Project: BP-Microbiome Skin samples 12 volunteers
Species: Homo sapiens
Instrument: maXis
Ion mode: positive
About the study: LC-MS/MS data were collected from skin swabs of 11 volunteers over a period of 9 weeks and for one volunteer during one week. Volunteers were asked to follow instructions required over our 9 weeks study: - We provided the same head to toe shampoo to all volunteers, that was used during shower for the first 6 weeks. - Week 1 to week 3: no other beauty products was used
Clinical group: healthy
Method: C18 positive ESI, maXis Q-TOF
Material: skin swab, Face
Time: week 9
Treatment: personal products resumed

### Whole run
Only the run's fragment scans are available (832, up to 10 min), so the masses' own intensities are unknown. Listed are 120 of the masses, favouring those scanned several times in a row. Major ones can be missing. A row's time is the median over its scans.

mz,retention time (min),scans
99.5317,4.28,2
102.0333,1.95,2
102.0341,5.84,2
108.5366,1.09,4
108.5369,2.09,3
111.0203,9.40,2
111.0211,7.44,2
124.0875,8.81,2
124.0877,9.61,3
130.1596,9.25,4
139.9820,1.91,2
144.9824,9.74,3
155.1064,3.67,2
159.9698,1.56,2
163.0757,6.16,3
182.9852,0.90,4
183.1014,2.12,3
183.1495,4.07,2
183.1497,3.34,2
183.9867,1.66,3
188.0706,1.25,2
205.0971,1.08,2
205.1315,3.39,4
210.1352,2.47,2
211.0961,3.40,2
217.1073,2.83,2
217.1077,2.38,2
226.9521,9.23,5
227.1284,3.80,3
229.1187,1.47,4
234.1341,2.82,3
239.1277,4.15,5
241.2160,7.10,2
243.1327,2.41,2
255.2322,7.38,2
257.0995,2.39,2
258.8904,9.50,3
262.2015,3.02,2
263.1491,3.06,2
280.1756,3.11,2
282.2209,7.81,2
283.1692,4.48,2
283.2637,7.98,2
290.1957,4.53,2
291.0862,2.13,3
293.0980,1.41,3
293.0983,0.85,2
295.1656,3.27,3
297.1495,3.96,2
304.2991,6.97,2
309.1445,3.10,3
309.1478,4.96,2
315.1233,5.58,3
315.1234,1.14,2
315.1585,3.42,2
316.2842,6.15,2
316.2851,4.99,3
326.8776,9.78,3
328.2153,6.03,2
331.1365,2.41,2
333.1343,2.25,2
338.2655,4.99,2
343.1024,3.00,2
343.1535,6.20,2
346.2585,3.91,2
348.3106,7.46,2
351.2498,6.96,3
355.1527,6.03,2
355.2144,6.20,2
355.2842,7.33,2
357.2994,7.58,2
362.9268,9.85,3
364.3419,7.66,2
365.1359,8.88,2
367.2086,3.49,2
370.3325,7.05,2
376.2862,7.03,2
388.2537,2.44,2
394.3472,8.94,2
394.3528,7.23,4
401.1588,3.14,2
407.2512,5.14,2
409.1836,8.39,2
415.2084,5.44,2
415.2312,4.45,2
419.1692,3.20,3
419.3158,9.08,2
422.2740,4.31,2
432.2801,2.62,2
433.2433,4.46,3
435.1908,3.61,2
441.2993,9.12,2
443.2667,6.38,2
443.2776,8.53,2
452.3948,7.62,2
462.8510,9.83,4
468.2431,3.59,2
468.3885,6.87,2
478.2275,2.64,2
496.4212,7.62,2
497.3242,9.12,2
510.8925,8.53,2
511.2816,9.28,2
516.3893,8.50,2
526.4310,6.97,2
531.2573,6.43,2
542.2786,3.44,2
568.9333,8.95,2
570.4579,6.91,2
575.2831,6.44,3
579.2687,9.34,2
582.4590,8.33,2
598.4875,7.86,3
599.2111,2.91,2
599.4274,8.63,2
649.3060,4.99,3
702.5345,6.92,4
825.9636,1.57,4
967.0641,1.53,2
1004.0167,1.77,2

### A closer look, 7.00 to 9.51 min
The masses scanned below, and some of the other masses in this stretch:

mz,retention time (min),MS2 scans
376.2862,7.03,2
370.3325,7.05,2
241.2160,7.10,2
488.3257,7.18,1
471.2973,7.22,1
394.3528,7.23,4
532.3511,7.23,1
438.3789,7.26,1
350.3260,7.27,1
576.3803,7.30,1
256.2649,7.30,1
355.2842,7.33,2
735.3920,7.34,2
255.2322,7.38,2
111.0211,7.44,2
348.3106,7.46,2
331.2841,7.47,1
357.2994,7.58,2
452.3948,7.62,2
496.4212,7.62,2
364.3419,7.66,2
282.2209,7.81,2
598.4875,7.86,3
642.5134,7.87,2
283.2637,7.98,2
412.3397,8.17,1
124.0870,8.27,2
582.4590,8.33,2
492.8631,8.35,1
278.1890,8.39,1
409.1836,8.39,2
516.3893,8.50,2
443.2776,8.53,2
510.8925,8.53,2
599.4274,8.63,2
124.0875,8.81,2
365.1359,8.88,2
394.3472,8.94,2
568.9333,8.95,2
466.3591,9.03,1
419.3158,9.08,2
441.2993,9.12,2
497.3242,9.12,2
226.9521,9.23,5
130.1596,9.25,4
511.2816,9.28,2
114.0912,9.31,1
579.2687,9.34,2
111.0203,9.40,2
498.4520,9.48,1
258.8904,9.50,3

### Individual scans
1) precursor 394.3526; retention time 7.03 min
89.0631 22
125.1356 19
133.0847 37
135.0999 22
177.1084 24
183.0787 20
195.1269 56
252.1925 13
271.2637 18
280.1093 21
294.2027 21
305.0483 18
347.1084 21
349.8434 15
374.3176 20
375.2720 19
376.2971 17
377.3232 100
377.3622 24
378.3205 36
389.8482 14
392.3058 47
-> Ion formula C21H48NO5+; adduct and structure open. This scan alone may not settle the call.

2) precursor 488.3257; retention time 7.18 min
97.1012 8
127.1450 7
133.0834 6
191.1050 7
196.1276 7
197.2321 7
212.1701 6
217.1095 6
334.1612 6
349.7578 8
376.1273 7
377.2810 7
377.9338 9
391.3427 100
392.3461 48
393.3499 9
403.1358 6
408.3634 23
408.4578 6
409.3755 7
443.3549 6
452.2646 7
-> Tentatively CCCCCCCCCCCCCCOCCOCCOCCOCCOS(=O)(=O)O or a related isomer (C22H46O8S, [M+NH4]+). Class: Organic sulfuric acids and derivatives. This scan alone may not settle the call.
Peak assignments:
- 97.1012: C7H13+
- 191.1050: C12H15O2+
- 391.3427: C22H47O5+ loss of H3NO3S

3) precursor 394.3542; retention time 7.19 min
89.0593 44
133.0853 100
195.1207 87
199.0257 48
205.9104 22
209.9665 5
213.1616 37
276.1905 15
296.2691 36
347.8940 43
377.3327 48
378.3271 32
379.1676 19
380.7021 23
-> Ion formula C21H48NO5+; adduct and structure open. This scan alone may not settle the call.

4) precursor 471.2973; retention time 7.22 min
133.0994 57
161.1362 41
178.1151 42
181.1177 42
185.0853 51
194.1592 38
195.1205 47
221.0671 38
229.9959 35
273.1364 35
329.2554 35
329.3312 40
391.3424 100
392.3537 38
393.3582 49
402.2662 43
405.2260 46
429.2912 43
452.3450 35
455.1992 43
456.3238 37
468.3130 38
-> Best ion formula, uncertain: C22H47O8S+. This scan alone may not settle the call. Much of the strong signal is not assigned to this ion.

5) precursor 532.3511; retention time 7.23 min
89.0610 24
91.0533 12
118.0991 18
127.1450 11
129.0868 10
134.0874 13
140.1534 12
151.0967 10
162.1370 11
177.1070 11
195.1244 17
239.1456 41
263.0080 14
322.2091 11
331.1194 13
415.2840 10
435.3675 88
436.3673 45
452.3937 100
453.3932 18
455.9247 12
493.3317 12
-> Best ion formula, uncertain: C24H54NO9S+. This scan alone may not settle the call.

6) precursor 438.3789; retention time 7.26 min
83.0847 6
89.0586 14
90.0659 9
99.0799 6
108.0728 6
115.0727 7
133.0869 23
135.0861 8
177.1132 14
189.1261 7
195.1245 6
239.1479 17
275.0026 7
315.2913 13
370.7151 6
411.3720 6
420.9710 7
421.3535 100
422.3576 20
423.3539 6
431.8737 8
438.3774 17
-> Best ion formula, uncertain: C23H52NO6+. Another ion of the same compound would help confirm this.
Peak assignments:
- 83.0847: C6H11+
- 99.0799: C6H11O+
- 189.1261: C13H17O+
- 239.1479: C10H23O6+
- 421.3535: C23H49O6+ loss of NH3
- 438.3774: C23H52NO6+ (precursor)

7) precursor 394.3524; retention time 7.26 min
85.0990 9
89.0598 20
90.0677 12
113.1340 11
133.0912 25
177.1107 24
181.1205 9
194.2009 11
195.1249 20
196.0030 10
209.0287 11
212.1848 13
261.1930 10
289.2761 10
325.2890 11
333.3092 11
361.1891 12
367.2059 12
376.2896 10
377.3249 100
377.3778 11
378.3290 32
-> C21H48NO5+; most likely C21H44O5 as [M+NH4]+. No structure assigned. Class: Organooxygen compounds. This scan alone may not settle the call.
Peak assignments:
- 181.1205: C11H17O2+
- 377.3249: C21H45O5+ loss of NH3
Structure candidates for C21H44O5 [M+NH4]+, most likely first:
- 21% 2-[2-[2-(2-tridecoxyethoxy)ethoxy]ethoxy]ethanol, CCCCCCCCCCCCCOCCOCCOCCOCCO
- 9% 2-[2-[2-[2-(11-methyldodecoxy)ethoxy]ethoxy]ethoxy]ethanol, CC(C)CCCCCCCCCCOCCOCCOCCOCCO
- 3% CCCCCCCCCC(C)CCOCCOCCOCCOCCO (in silico)
- 67% other

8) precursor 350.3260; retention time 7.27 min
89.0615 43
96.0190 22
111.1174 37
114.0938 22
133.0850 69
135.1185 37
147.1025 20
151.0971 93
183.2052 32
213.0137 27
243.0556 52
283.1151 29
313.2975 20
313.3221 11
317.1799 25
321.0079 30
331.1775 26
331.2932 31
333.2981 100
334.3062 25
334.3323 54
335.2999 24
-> [M+NH4]+ of C19H40O4; probably 2-[2-(2-tridecoxyethoxy)ethoxy]ethanol, CCCCCCCCCCCCCOCCOCCOCCO or a near isomer.

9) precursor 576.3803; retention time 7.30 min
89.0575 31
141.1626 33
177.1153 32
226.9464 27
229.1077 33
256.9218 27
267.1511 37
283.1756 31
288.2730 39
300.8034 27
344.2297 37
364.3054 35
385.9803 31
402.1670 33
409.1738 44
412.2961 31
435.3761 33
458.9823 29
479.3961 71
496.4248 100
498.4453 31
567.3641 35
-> Mass differences fit SO3 to 496.4248. Fragments with one fitting formula: 141.1626 C10H21+.

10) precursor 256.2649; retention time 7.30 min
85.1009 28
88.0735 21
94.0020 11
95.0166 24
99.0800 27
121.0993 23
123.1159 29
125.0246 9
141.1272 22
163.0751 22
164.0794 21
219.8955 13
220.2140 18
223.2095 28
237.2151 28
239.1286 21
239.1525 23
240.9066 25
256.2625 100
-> Best ion formula, uncertain: C16H34NO+. This scan alone may not settle the call. Much of the strong signal is not assigned to this ion.

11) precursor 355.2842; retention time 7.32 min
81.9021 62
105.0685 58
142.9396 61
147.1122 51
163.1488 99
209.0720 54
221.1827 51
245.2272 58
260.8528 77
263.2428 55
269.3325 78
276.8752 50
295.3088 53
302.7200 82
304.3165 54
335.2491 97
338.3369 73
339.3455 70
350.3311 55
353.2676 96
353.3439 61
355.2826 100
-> Appears at about the same time as scan 8, and together they fit one molecule, C19H40O4, as [M+NH4]+ there and [M+Na]+ here. Going by this scan only: Best ion formula, uncertain: C21H39O4+. Much of the strong signal is not assigned to this ion.

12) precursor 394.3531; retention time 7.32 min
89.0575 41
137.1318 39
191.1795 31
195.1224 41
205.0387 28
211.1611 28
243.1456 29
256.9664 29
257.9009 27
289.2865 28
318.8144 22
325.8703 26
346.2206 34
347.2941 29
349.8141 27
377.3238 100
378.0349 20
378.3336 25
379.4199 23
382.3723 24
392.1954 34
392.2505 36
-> Ion formula C21H48NO5+; adduct and structure open. This scan alone may not settle the call. Much of the strong signal is not assigned to this ion.

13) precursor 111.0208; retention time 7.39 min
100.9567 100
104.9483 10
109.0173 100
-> Best ion formula, uncertain: C2H8O3P+. This scan alone may not settle the call. Much of the strong signal is not assigned to this ion.

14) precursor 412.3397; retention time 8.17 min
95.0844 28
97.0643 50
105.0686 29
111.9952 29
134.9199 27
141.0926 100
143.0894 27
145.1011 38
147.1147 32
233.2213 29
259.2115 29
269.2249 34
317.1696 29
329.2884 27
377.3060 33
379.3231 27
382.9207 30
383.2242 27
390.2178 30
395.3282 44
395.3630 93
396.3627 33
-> Best ion formula, uncertain: C24H46NO4+. This scan alone may not settle the call. Much of the strong signal is not assigned to this ion.

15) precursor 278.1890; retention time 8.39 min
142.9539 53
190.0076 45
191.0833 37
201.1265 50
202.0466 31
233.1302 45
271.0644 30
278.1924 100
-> Best ion formula, uncertain: C20H24N+. This scan alone may not settle the call. Much of the strong signal is not assigned to this ion.

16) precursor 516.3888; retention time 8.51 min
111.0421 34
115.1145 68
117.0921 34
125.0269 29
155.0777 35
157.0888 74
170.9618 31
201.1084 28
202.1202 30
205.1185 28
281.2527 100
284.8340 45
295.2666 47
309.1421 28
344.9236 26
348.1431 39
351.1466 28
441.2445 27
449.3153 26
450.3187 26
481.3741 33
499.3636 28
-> Mass differences fit NH3 to 499.3636. Fragments with one fitting formula: 117.0921 C6H13O2+.

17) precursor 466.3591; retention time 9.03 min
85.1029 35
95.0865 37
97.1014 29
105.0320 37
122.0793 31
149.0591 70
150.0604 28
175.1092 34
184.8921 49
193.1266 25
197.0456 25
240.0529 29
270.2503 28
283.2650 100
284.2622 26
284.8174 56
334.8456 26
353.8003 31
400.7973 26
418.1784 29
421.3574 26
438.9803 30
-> Fragments with one fitting formula: 97.1014 C7H13+, 95.0865 C7H11+.

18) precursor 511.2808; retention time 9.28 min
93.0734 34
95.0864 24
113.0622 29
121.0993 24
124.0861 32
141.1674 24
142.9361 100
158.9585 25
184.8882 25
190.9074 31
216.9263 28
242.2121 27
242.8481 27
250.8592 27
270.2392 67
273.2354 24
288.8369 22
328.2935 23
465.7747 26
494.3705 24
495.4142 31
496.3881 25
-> Fragments with one fitting formula: 95.0864 C7H11+.

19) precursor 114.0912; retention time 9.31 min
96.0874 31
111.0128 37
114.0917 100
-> Best ion formula, uncertain: C6H12NO+. This scan alone may not settle the call.

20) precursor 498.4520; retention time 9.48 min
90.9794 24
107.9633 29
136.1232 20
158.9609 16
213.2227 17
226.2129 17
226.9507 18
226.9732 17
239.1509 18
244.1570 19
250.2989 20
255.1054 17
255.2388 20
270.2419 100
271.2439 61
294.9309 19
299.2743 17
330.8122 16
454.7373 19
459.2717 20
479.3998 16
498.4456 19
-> Best ion formula, uncertain: C30H60NO4+. Much of the strong signal is not assigned to this ion.

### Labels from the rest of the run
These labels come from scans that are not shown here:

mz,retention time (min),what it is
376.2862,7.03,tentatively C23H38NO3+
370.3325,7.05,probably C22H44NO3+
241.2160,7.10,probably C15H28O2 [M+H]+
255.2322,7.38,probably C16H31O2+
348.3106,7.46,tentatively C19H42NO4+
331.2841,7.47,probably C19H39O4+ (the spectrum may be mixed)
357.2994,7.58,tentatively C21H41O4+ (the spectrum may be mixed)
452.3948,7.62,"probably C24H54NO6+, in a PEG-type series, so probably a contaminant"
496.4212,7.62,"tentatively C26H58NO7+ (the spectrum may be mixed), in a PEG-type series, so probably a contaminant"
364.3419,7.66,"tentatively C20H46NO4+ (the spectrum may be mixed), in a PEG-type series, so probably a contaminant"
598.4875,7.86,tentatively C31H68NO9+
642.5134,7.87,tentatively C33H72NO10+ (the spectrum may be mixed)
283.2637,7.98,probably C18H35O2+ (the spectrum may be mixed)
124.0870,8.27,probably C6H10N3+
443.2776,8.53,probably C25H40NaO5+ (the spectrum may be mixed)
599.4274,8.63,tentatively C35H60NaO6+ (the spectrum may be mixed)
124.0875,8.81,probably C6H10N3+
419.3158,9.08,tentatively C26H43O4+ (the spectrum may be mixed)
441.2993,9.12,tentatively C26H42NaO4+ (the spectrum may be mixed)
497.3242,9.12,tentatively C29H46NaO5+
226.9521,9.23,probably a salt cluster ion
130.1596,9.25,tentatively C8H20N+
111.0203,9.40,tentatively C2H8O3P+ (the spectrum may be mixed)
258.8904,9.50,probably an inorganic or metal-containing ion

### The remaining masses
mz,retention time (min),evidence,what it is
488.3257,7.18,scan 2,"tentatively CCCCCCCCCCCCCCOCCOCCOCCOCCOS(=O)(=O)O or an isomer, C22H46O8S [M+NH4]+, usually a lab contaminant"
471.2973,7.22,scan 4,tentatively C22H47O8S+ (the spectrum may be mixed)
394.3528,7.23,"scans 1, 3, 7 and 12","probably C21H44O5 [M+NH4]+, in a PEG-type series, so probably a contaminant"
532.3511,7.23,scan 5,tentatively C24H54NO9S+
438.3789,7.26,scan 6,"tentatively C23H52NO6+, in a PEG-type series, so probably a contaminant"
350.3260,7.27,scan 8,"likely 2-[2-(2-tridecoxyethoxy)ethoxy]ethanol or an isomer, C19H40O4 [M+NH4]+, usually a lab contaminant"
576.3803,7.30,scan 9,no label
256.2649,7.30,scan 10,tentatively C16H34NO+ (the spectrum may be mixed)
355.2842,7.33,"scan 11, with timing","tentatively C21H39O4+ (the spectrum may be mixed), though it may just be [M+Na]+ of the molecule that gives 350.3260 (likely 2-[2-(2-tridecoxyethoxy)ethoxy]ethanol or an isomer), usually a lab contaminant"
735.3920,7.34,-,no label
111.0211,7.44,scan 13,tentatively C2H8O3P+ (the spectrum may be mixed)
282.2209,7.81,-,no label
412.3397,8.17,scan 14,tentatively C24H46NO4+ (the spectrum may be mixed)
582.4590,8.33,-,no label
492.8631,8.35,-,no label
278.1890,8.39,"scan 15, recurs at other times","tentatively C20H24N+ (the spectrum may be mixed) (perhaps background, or a peak's tail)"
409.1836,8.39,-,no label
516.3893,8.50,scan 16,no label
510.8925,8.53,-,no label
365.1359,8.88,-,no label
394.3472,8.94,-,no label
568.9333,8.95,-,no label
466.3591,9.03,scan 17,no label
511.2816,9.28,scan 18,no label
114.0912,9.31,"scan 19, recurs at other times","tentatively C6H12NO+ (perhaps background, or a peak's tail)"
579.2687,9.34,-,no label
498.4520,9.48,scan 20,tentatively C30H60NO4+ (the spectrum may be mixed)